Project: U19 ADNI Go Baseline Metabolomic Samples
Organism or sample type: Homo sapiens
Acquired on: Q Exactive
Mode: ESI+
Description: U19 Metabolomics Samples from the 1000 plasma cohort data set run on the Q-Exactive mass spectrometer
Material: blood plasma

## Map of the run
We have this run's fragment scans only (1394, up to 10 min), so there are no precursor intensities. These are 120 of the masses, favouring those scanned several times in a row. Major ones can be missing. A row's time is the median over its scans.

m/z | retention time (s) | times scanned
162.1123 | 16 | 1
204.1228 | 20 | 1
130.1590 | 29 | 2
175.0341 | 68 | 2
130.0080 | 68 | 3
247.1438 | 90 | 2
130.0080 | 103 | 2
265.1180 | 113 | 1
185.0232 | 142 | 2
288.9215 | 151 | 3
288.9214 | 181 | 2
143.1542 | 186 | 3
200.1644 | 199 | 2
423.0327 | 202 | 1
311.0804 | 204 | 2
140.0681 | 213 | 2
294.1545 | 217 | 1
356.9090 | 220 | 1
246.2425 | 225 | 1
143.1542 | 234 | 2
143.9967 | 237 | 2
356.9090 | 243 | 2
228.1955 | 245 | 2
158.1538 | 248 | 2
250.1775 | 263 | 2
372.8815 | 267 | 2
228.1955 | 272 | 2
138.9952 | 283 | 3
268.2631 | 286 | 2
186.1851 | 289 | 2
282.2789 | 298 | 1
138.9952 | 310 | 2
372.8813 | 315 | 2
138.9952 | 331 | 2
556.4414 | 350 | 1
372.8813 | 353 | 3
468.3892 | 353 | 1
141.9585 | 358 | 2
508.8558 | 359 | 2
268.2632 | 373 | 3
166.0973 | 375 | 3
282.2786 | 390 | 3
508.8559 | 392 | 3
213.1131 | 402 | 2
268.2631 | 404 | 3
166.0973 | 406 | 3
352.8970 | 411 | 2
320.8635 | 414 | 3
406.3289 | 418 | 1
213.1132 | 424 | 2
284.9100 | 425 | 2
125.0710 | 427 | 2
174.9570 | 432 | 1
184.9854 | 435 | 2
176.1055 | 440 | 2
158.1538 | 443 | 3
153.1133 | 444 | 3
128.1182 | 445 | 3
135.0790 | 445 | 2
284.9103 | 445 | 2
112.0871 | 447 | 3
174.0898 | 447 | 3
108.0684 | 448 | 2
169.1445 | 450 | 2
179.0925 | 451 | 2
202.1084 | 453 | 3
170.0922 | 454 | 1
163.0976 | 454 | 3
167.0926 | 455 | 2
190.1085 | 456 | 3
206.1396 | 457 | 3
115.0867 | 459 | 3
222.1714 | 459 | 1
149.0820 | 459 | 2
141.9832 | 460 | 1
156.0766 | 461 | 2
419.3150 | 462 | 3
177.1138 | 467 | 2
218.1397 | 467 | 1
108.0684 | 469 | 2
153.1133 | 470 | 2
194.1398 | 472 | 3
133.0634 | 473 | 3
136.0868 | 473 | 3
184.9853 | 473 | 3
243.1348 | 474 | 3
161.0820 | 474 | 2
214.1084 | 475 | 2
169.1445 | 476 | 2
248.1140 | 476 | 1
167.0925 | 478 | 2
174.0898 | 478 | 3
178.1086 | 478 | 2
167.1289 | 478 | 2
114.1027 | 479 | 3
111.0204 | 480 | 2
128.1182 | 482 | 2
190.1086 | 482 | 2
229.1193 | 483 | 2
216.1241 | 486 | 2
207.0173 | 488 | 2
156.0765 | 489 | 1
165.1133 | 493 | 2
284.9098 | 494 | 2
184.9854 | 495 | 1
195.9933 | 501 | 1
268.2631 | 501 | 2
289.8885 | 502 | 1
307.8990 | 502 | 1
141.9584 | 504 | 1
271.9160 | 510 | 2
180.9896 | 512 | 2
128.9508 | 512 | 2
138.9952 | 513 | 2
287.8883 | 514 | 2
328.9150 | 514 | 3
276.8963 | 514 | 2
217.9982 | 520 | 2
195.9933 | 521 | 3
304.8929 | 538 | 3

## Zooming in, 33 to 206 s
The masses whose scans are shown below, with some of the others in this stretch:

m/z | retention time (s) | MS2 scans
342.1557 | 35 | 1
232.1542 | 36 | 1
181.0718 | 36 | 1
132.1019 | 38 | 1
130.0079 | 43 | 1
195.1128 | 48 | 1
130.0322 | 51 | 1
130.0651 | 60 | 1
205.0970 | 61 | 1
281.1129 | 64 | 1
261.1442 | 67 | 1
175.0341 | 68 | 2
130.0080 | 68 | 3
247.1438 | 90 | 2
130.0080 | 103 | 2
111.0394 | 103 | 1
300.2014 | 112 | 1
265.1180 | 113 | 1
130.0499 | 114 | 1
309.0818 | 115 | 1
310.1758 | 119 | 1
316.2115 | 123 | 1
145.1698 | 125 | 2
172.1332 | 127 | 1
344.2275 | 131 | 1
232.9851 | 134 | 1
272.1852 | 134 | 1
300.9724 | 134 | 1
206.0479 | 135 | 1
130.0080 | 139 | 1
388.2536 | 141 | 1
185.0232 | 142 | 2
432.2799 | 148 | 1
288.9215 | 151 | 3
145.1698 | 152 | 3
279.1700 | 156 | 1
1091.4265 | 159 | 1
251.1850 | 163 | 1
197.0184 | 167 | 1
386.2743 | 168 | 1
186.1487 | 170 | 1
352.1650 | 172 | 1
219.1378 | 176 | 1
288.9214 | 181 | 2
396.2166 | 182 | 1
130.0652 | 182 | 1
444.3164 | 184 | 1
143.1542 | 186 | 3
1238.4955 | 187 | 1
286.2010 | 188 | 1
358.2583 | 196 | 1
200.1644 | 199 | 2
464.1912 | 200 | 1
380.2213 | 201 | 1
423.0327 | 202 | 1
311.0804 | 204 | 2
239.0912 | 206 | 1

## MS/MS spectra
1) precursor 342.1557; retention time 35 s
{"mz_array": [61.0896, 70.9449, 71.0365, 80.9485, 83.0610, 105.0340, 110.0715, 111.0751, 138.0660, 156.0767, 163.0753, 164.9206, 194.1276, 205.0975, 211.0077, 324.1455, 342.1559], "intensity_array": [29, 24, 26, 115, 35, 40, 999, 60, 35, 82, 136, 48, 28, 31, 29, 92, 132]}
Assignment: C17H19N5O3, [M+H]+: His Trp from METLIN or an isomer (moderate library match). C(Cc1c[nH]c2ccccc12)(NC(=O)C(N)Cc1c[nH]cn1)C(=O)O. Compound class: Organic acids and derivatives > Carboxylic acids and derivatives.
Peak assignments: m/z 83.0610 C4H7N2+; m/z 110.0715 C5H8N3+; m/z 138.0660 C6H8N3O+; m/z 156.0767 C6H10N3O2+ (C11H10N2O lost); m/z 205.0975 C11H13N2O2+ (C6H7N3O lost); m/z 324.1455 C17H18N5O2+ (H2O lost); m/z 342.1559 C17H20N5O3+ (precursor)

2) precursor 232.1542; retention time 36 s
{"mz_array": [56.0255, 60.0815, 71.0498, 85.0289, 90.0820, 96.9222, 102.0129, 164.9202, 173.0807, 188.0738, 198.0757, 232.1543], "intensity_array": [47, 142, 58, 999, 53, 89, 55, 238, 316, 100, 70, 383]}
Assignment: Level 3: CAR 4:0 | C11H21NO4 | [M+H]+.
Peak assignments: m/z 60.0815 C3H10N+ (C8H12O4 lost); m/z 71.0498 C4H7O+ (C7H15NO3 lost); m/z 85.0289 C4H5O2+ (C7H17NO2 lost); m/z 173.0807 C8H13O4+ (C3H9N lost); m/z 232.1543 C11H22NO4+ (precursor)

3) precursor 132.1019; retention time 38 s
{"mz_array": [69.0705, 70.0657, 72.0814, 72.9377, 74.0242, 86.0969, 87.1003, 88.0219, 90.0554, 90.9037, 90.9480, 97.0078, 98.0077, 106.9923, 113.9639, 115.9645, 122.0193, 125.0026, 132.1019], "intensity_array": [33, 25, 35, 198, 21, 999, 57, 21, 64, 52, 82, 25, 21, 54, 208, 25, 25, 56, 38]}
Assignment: Likely formula C6H13NO2 ([M+H]+, ion C6H14NO2+). (p = 0.98). Likely class: Carboxylic acids and derivatives.
Ranked candidates for C6H13NO2 [M+H]+: Leucine, CC(C)CC(N)C(=O)O 0.29; Isoleucine, CCC(C)C(N)C(=O)O 0.12; Norleucine, CCCCC(N)C(=O)O 0.05; something else 0.54
Peak assignments: m/z 86.0969 C5H12N+ (CH2O2 lost); m/z 90.0554 C3H8NO2+ (C3H6 lost); m/z 132.1019 C6H14NO2+ (precursor)

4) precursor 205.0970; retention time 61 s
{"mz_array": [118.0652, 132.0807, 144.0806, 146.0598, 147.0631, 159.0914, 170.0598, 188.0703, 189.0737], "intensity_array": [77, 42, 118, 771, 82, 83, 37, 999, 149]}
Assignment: [M+H]+, C11H12N2O2, NC(Cc1c[nH]c2ccccc12)C(=O)O, Tryptophan [level 2] The spectrum does not separate it from O=C(O)CNCc1c[nH]c2ccccc12. Belongs to Organoheterocyclic compounds / Indoles and derivatives.
Peak assignments: m/z 118.0652 C8H8N+ (C3H5NO2 lost); m/z 132.0807 C9H10N+ (C2H3NO2 lost); m/z 144.0806 C10H10N+ (CH3NO2 lost); m/z 146.0598 C9H8NO+ (C2H5NO lost); m/z 159.0914 C10H11N2+ (CH2O2 lost); m/z 170.0598 C11H8NO+ (H2O + NH3 lost); m/z 188.0703 C11H10NO2+ (NH3 lost)

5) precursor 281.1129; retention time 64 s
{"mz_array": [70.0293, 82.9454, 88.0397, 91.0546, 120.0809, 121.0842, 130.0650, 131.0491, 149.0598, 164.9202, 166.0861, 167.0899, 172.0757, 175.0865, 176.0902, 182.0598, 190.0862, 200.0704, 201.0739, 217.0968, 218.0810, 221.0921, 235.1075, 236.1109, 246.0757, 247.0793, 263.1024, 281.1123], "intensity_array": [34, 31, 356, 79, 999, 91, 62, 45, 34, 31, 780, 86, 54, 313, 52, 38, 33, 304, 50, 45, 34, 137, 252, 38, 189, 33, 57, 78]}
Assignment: Level 2: Asp-Phe | C13H16N2O5 | [M+H]+ | NC(CC(=O)O)C(O)=NC(Cc1ccccc1)C(=O)O. (Organic acids and derivatives / Carboxylic acids and derivatives).
Peak assignments: m/z 70.0293 C3H4NO+; m/z 88.0397 C3H6NO2+ (C10H11NO3 lost); m/z 91.0546 C7H7+ benzyl/tropylium; m/z 120.0809 C8H10N+ phenylalanine immonium; m/z 130.0650 C9H8N+ (C4H9NO5 lost); m/z 131.0491 C9H7O+ (C4H10N2O4 lost); m/z 149.0598 C9H9O2+ (*C(Cc1ccccc1)C(=O)O); m/z 166.0861 C9H12NO2+ (C4H5NO3 lost); m/z 172.0757 C11H10NO+ (C2H7NO4 lost); m/z 175.0865 C10H11N2O+ (C3H6O4 lost); m/z 182.0598 C12H8NO+; m/z 190.0862 C11H12NO2+ (C2H5NO3 lost); m/z 200.0704 C12H10NO2+; m/z 217.0968 C12H13N2O2+ (CH2O2 + H2O lost); m/z 218.0810 C12H12NO3+ (CH5NO2 lost); m/z 221.0921 C11H13N2O3+ (*C(N)C(O)=NC(Cc1ccccc1)C(=O)O); m/z 235.1075 C12H15N2O3+ (CH2O2 lost); m/z 246.0757 C13H12NO4+ (H2O + NH3 lost); m/z 263.1024 C13H15N2O4+ (H2O lost); m/z 281.1123 C13H17N2O5+ (precursor)

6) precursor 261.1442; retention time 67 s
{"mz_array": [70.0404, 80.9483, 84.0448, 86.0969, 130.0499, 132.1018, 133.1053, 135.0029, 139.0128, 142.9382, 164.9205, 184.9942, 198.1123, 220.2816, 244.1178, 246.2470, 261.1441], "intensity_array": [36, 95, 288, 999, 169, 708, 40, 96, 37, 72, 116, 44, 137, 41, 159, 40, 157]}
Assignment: gamma-Glutamylleucine, C11H20N2O5, [M+H]+, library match (level 2). SMILES CC(C)CC(N=C(O)CCC(N)C(=O)O)C(=O)O Stereochemistry is not determined. Belongs to Organic acids and derivatives > Carboxylic acids and derivatives.
Peak assignments: m/z 84.0448 C4H6NO+ (C7H15NO4 lost); m/z 86.0969 C5H12N+ (C6H9NO5 lost); m/z 130.0499 C5H8NO3+ (C6H13NO2 lost); m/z 132.1018 C6H14NO2+ (C5H7NO3 lost); m/z 198.1123 C10H16NO3+ (CH5NO2 lost); m/z 244.1178 C11H18NO5+ (NH3 lost); m/z 261.1441 C11H21N2O5+ (precursor)

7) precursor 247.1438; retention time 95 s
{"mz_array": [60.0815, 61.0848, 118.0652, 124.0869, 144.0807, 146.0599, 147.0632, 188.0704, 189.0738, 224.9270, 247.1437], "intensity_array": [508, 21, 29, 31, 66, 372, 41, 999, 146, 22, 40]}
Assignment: Putatively Hypaphorine (C14H18N2O2, [M+H]+): C[N+](C)(C)C(Cc1c[nH]c2ccccc12)C(=O)[O-]. Class: Organic acids and derivatives > Carboxylic acids and derivatives.
Peak assignments: m/z 60.0815 C3H10N+ protonated trimethylamine; m/z 118.0652 C8H8N+ (*c1c[nH]c2ccccc12); m/z 144.0807 C10H10N+ (C4H9NO2 lost); m/z 146.0599 C9H8NO+ (C5H11NO lost); m/z 188.0704 C11H10NO2+ (C3H9N lost); m/z 247.1437 C14H19N2O2+ (precursor)

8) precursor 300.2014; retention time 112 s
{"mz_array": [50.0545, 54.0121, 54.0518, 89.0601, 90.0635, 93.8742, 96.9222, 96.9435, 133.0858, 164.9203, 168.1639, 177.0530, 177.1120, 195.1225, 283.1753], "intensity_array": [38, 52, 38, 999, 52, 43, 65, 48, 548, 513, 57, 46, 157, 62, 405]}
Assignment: [M+NH4]+ of C12H26O7: Hexaethylene glycol, OCCOCCOCCOCCOCCOCCO. (p = 0.96). Likely class: Organooxygen compounds.
Ranked candidates for C12H26O7 [M+NH4]+: Hexaethylene glycol, OCCOCCOCCOCCOCCOCCO 0.96; something else 0.04
Peak assignments: m/z 89.0601 C4H9O2+ (*CCOCCO); m/z 133.0858 C6H13O3+ (*CCOCCOCCO); m/z 195.1225 C8H19O5+ (*OCCOCCOCCOCCO); m/z 283.1753 C12H27O7+ (NH3 lost)

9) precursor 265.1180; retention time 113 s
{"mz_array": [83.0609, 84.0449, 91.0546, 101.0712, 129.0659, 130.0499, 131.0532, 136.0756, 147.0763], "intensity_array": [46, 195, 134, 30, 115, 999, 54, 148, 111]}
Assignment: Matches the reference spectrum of Phenylacetylglutamine. Formula C13H16N2O4, ion [M+H]+, structure NC(=O)CCC(NC(=O)Cc1ccccc1)C(=O)O. Class: Organic acids and derivatives / Carboxylic acids and derivatives.
Peak assignments: m/z 83.0609 C4H7N2+ (C9H10O4 lost); m/z 84.0449 C4H6NO+ (C9H11NO3 lost); m/z 91.0546 C7H7+ benzyl/tropylium; m/z 101.0712 C4H9N2O+ (C9H8O3 lost); m/z 129.0659 C5H9N2O2+ (C8H8O2 lost); m/z 130.0499 C5H8NO3+ (*C(CCC(N)=O)C(=O)O); m/z 136.0756 C8H10NO+ (*NC(=O)Cc1ccccc1); m/z 147.0763 C5H11N2O3+ (*NC(CCC(N)=O)C(=O)O)

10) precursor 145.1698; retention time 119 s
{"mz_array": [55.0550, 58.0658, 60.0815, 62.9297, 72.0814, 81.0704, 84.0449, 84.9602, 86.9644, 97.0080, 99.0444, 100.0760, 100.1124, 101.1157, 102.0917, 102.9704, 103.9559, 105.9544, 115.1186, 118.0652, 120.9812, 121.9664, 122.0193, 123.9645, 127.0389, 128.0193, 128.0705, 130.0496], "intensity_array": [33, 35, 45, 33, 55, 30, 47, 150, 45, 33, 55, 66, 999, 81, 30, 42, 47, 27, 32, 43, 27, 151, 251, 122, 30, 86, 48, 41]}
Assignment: Likely formula C8H20N2 ([M+H]+, ion C8H21N2+). (p = 0.92). Likely class: Organonitrogen compounds.
Peak assignments: m/z 60.0815 C3H10N+ (C5H11N lost); m/z 72.0814 C4H10N+ (C4H11N lost); m/z 100.1124 C6H14N+ (C2H7N lost)

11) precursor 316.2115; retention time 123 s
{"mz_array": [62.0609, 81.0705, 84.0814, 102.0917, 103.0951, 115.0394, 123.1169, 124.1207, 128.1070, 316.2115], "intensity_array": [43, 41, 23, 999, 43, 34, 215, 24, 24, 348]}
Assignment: Likely formula C16H29NO5 ([M+H]+, ion C16H30NO5+). (p = 0.91). Likely class: Fatty Acyls.
Ranked candidates for C16H29NO5 [M+H]+: COC(=O)CCC(=O)OCCN1C(C)(C)CC(O)CC1(C)C 0.11; CC1(C)CC(OC(=O)CCCC(=O)O)CC(C)(C)N1CCO (in silico) 0.03; COC(=O)CCC(=O)OC1CC(C)(C)N(CCO)C(C)(C)C1 (in silico) 0.03; something else 0.83
Peak assignments: m/z 62.0609 C2H8NO+; m/z 81.0705 C6H9+; m/z 102.0917 C5H12NO+; m/z 123.1169 C9H15+ (C7H15NO5 lost); m/z 316.2115 C16H30NO5+ (precursor)

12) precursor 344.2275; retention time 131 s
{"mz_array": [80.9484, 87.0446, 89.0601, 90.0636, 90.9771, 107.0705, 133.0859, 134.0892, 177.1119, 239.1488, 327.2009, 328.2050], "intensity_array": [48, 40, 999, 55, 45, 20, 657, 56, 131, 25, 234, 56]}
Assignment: [M+NH4]+ of C14H30O8: heptaethylene glycol, OCCOCCOCCOCCOCCOCCOCCO. (p = 0.95). Likely class: Organooxygen compounds.
Ranked candidates for C14H30O8 [M+NH4]+: heptaethylene glycol, OCCOCCOCCOCCOCCOCCOCCO 0.95; something else 0.05
Peak assignments: m/z 87.0446 C4H7O2+; m/z 89.0601 C4H9O2+ (*CCOCCO); m/z 133.0859 C6H13O3+ (*CCOCCOCCO); m/z 177.1119 C8H17O4+ (*CCOCCOCCOCCO); m/z 327.2009 C14H31O8+ (NH3 lost)

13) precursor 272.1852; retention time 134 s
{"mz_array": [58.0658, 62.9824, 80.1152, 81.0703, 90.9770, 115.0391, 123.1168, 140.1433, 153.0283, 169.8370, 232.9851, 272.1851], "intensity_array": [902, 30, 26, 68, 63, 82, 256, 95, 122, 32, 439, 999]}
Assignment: Likely formula C14H25NO4 ([M+H]+, ion C14H26NO4+). (p = 0.99).
Ranked candidates for C14H25NO4 [M+H]+: CC1(C)CC(OC(=O)CCCC(=O)O)CC(C)(C)N1 0.40; COC(=O)CCC(=O)OC1CC(C)(C)NC(C)(C)C1 0.32; CC(CC(=O)OC1CC(C)(C)NC(C)(C)C1)C(=O)O 0.08; something else 0.20
Peak assignments: m/z 58.0658 C3H8N+; m/z 81.0703 C6H9+ (C8H17NO4 lost); m/z 115.0391 C5H7O3+ (C9H19NO lost); m/z 123.1168 C9H15+ (C5H11NO4 lost); m/z 140.1433 C9H18N+ (C5H8O4 lost); m/z 272.1851 C14H26NO4+ (precursor)

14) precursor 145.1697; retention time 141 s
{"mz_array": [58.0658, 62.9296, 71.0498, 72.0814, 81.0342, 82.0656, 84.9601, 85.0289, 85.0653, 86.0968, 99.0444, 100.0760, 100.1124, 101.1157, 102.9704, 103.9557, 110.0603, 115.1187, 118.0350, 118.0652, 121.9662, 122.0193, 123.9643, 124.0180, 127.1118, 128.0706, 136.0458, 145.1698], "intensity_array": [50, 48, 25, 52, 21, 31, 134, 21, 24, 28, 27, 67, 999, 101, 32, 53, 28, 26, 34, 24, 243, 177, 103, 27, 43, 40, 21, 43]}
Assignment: Likely formula C8H20N2 ([M+H]+, ion C8H21N2+). (p = 0.91). Likely class: Organonitrogen compounds.
Ranked candidates for C8H20N2 [M+H]+: N,N'-diethylbutane-1,4-diamine, CCNCCCCNCC 0.27; something else 0.73
Peak assignments: m/z 58.0658 C3H8N+ (C5H13N lost); m/z 72.0814 C4H10N+ (C4H11N lost); m/z 100.1124 C6H14N+ (C2H7N lost); m/z 145.1698 C8H21N2+ (precursor)

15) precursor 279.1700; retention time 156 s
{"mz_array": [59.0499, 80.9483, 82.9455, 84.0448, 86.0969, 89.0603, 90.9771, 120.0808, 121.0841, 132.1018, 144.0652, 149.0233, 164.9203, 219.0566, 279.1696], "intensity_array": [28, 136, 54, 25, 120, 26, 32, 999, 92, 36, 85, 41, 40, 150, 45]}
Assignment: Likely formula C15H22N2O3 ([M+H]+, ion C15H23N2O3+). (p = 0.99). Likely class: Carboxylic acids and derivatives.
Peak assignments: m/z 86.0969 C5H12N+ (C10H11NO3 lost); m/z 120.0808 C8H10N+ (C7H13NO3 lost); m/z 144.0652 C6H10NO3+ (C9H13N lost); m/z 149.0233 C8H5O3+ (C7H18N2 lost); m/z 279.1696 C15H23N2O3+ (precursor)

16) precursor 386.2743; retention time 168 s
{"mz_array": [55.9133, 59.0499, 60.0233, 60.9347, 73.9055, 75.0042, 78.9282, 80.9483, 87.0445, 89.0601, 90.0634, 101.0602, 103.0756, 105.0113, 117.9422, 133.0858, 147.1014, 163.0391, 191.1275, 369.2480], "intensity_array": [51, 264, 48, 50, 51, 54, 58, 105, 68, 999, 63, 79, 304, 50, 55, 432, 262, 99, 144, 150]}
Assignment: Likely formula C17H36O8 ([M+NH4]+, ion C17H40NO8+). (p = 0.97). Likely class: Organooxygen compounds.
Peak assignments: m/z 59.0499 C3H7O+; m/z 87.0445 C4H7O2+; m/z 89.0601 C4H9O2+; m/z 101.0602 C5H9O2+; m/z 103.0756 C5H11O2+; m/z 133.0858 C6H13O3+; m/z 147.1014 C7H15O3+; m/z 191.1275 C9H19O4+; m/z 369.2480 C17H37O8+ (NH3 lost)

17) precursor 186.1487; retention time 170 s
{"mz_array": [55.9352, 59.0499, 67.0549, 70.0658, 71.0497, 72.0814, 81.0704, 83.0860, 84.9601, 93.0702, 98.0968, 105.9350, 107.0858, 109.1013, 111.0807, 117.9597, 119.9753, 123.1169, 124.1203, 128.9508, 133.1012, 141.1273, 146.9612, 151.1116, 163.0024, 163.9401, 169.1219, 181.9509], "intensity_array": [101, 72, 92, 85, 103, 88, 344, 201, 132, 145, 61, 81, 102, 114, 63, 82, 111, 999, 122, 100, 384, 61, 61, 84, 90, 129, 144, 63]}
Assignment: Likely formula C10H16O2 ([M+NH4]+, ion C10H20NO2+). (p = 0.97).
Ranked candidates for C10H16O2 [M+NH4]+: 3,6-dimethyl-octahydro-1-benzofuran-2-one, CC1CCC2C(C1)OC(=O)C2C 0.11; CC1COC(=O)C2C(C)CCC12 0.07; Iridodial, CC(C=O)C1CCC(C)C1C=O 0.06; something else 0.76
Peak assignments: m/z 59.0499 C3H7O+ (C7H13NO lost); m/z 67.0549 C5H7+ (C5H13NO2 lost); m/z 71.0497 C4H7O+ (C6H13NO lost); m/z 81.0704 C6H9+ (C4H11NO2 lost); m/z 83.0860 C6H11+ (C4H9NO2 lost); m/z 93.0702 C7H9+; m/z 107.0858 C8H11+; m/z 109.1013 C8H13+ (C2H7NO2 lost); m/z 111.0807 C7H11O+ (C3H9NO lost); m/z 123.1169 C9H15+ (CH5NO2 lost); m/z 133.1012 C10H13+ (2 H2O + NH3 lost); m/z 141.1273 C9H17O+ (CH3NO lost); m/z 151.1116 C10H15O+ (H2O + NH3 lost); m/z 169.1219 C10H17O2+ (NH3 lost)

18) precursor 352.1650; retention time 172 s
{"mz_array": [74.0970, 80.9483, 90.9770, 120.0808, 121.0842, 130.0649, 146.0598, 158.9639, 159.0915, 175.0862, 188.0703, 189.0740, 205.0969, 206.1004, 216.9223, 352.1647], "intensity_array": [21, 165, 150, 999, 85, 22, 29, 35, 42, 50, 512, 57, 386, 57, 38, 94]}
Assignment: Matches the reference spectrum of H-phe-trp-oh. Formula C20H21N3O3, ion [M+H]+, structure NC(Cc1ccccc1)C(=O)NC(Cc1c[nH]c2ccccc12)C(=O)O. Compound class: Carboxylic acids and derivatives.
Peak assignments: m/z 120.0808 C8H10N+ phenylalanine immonium; m/z 130.0649 C9H8N+ indolylmethyl (quinolinium); m/z 146.0598 C9H8NO+; m/z 159.0915 C10H11N2+ tryptophan immonium; m/z 175.0862 C10H11N2O+ (C10H11NO2 lost); m/z 188.0703 C11H10NO2+ (*C(Cc1c[nH]c2ccccc12)C(=O)O); m/z 205.0969 C11H13N2O2+ (*NC(Cc1c[nH]c2ccccc12)C(=O)O); m/z 352.1647 C20H22N3O3+ (precursor)

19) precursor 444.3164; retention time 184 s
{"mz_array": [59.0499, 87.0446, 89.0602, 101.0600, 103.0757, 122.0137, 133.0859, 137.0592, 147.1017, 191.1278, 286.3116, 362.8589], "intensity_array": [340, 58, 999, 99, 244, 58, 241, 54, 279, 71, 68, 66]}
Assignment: Likely formula C20H42O9 ([M+NH4]+, ion C20H46NO9+). (p = 0.98). Likely class: Organooxygen compounds.
Peak assignments: m/z 59.0499 C3H7O+; m/z 87.0446 C4H7O2+; m/z 89.0602 C4H9O2+; m/z 101.0600 C5H9O2+; m/z 103.0757 C5H11O2+; m/z 133.0859 C6H13O3+; m/z 137.0592 C8H9O2+; m/z 147.1017 C7H15O3+; m/z 191.1278 C9H19O4+; m/z 286.3116 C18H40NO+ (C2H6O8 lost)

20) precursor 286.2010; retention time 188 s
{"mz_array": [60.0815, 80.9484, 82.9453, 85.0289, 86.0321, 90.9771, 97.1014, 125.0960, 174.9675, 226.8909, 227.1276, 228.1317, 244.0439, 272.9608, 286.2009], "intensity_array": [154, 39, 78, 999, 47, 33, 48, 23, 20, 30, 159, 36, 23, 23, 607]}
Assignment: Level 3: CAR 8:1 | C15H27NO4 | [M+H]+.
Peak assignments: m/z 60.0815 C3H10N+; m/z 85.0289 C4H5O2+; m/z 97.1014 C7H13+ (C8H15NO4 lost); m/z 227.1276 C12H19O4+ (C3H9N lost); m/z 286.2009 C15H28NO4+ (precursor)

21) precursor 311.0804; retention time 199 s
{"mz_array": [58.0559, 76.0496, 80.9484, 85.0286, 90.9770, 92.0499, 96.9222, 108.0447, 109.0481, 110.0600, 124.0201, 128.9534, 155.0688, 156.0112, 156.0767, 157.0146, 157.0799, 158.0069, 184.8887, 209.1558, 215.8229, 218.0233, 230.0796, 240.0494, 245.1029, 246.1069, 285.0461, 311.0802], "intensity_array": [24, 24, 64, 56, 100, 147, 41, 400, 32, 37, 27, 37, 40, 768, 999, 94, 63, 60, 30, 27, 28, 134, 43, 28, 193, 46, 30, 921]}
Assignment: C12H14N4O4S, seen as [M+H]+. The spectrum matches Sulfadimethoxine, COc1cc(NS(=O)(=O)c2ccc(N)cc2)nc(OC)n1 (MSI level 2). The spectrum does not separate it from Sulfadoxine (COc1ncnc(NS(=O)(=O)c2ccc(N)cc2)c1OC). Belongs to Benzenoids > Benzene and substituted derivatives.
Peak assignments: m/z 92.0499 C6H6N+; m/z 108.0447 C6H6NO+; m/z 110.0600 C6H8NO+; m/z 156.0112 C6H6NO2S+ (C6H9N3O2 lost); m/z 156.0767 C6H10N3O2+ (C6H5NO2S lost); m/z 218.0233 C6H8N3O4S+ (C6H7N lost); m/z 245.1029 C12H13N4O2+ (H2O2S lost); m/z 311.0802 C12H15N4O4S+ (precursor)

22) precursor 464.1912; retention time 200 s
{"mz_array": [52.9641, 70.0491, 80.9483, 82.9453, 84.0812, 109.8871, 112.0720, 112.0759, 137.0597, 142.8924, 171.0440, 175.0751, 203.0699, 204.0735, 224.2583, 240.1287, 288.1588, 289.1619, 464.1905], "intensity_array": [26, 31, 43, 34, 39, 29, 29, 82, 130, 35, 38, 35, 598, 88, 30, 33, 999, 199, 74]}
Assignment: Likely formula C23H29NO9 ([M+H]+, ion C23H30NO9+). (p = 0.96). Likely class: Organooxygen compounds.
Ranked candidates for C23H29NO9 [M+H]+: COc1cc(C=CC=CC(=O)N2CCCCC2)ccc1OC1OC(C(=O)O)C(O)C(O)C1O (in silico) 0.21; COc1ccc(C=CC=CC(=O)N2CCCCC2)cc1OC1OC(C(=O)O)C(O)C(O)C1O (in silico) 0.03; something else 0.76
Peak assignments: m/z 112.0759 C6H10NO+; m/z 137.0597 C8H9O2+; m/z 203.0699 C12H11O3+; m/z 288.1588 C17H22NO3+ (C6H8O6 lost); m/z 464.1905 C23H30NO9+ (precursor)

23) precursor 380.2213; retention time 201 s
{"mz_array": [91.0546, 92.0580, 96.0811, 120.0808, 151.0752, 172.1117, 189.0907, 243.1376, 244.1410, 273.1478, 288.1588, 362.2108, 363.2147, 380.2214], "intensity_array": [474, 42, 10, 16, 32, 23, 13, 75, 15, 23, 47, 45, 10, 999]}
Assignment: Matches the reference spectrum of donepezil. Formula C24H29NO3, ion [M+H]+, structure COc1cc2c(cc1OC)C(=O)C(CC1CCN(Cc3ccccc3)CC1)C2. Compound class: Organoheterocyclic compounds / Piperidines.
Peak assignments: m/z 91.0546 C7H7+ benzyl/tropylium; m/z 96.0811 C6H10N+; m/z 120.0808 C8H10N+; m/z 151.0752 C9H11O2+; m/z 172.1117 C12H14N+; m/z 189.0907 C12H13O2+ (C12H17NO lost); m/z 243.1376 C16H19O2+ (C8H11NO lost); m/z 273.1478 C17H21O3+ (C7H9N lost); m/z 288.1588 C17H22NO3+ (*N1CCC(CC2Cc3cc(OC)c(OC)cc3C2=O)CC1); m/z 362.2108 C24H28NO2+ (H2O lost); m/z 380.2214 C24H30NO3+ (precursor)

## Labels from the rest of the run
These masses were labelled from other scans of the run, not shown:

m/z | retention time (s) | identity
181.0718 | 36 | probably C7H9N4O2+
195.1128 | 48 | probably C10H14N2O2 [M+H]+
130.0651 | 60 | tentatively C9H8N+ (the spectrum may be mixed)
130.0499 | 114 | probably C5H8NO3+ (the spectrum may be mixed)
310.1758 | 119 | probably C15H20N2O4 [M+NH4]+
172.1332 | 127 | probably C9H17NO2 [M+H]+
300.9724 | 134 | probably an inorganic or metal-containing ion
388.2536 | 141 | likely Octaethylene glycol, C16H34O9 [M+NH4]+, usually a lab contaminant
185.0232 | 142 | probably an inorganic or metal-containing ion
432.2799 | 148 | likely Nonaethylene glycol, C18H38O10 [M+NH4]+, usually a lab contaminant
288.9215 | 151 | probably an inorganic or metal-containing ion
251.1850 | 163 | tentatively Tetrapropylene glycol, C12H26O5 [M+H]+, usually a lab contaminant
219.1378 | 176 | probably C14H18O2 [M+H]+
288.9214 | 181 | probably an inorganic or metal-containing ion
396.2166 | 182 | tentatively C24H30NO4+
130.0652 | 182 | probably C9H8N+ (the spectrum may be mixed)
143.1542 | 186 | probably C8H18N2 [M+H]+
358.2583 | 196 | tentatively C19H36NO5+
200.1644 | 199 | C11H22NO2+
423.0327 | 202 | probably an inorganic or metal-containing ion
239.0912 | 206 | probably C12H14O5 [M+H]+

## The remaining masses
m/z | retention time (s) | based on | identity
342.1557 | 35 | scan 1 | tentatively His Trp from METLIN or an isomer, C17H19N5O3 [M+H]+
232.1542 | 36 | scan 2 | CAR 4:0, C11H21NO4 [M+H]+
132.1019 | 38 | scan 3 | probably C6H13NO2 [M+H]+
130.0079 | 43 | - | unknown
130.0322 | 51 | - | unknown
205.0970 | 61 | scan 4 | putatively Tryptophan or an isomer, C11H12N2O2 [M+H]+
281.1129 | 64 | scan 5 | putatively Asp-Phe, C13H16N2O5 [M+H]+
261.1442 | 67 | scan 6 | putatively gamma-Glutamylleucine or an isomer, C11H20N2O5 [M+H]+
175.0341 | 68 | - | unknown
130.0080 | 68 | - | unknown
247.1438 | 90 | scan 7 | putatively Hypaphorine, C14H18N2O2 [M+H]+
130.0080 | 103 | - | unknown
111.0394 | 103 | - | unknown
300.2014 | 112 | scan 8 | Hexaethylene glycol, C12H26O7 [M+NH4]+, usually a lab contaminant
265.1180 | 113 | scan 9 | putatively Phenylacetylglutamine, C13H16N2O4 [M+H]+
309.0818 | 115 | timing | probably [M+2Na-H]+ of the molecule that gives 265.1180 (putatively Phenylacetylglutamine)
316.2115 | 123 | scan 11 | probably C16H29NO5 [M+H]+
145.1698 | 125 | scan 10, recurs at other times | probably C8H20N2 [M+H]+ (perhaps background, or a peak's tail)
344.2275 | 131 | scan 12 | heptaethylene glycol, C14H30O8 [M+NH4]+, usually a lab contaminant
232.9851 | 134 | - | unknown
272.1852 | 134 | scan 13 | probably C14H25NO4 [M+H]+
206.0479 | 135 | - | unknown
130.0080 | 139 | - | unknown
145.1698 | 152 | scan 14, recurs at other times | probably C8H20N2 [M+H]+ (perhaps background, or a peak's tail)
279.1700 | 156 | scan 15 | probably C15H22N2O3 [M+H]+
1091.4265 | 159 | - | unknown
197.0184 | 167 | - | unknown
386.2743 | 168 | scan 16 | probably C17H36O8 [M+NH4]+
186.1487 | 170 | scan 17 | probably C10H16O2 [M+NH4]+
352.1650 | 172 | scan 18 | putatively H-phe-trp-oh, C20H21N3O3 [M+H]+
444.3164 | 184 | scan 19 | probably C20H42O9 [M+NH4]+
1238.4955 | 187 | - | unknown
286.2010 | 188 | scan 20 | CAR 8:1, C15H27NO4 [M+H]+
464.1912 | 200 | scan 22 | probably C23H29NO9 [M+H]+
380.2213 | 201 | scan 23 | putatively donepezil, C24H29NO3 [M+H]+
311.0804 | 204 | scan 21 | putatively Sulfadimethoxine or an isomer, C12H14N4O4S [M+H]+, often an added standard

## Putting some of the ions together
- At 113 s, 2 masses probably come from one molecule, putatively Phenylacetylglutamine (C13H16N2O4): 265.1180 [M+H]+ and 309.0818 [M+2Na-H]+.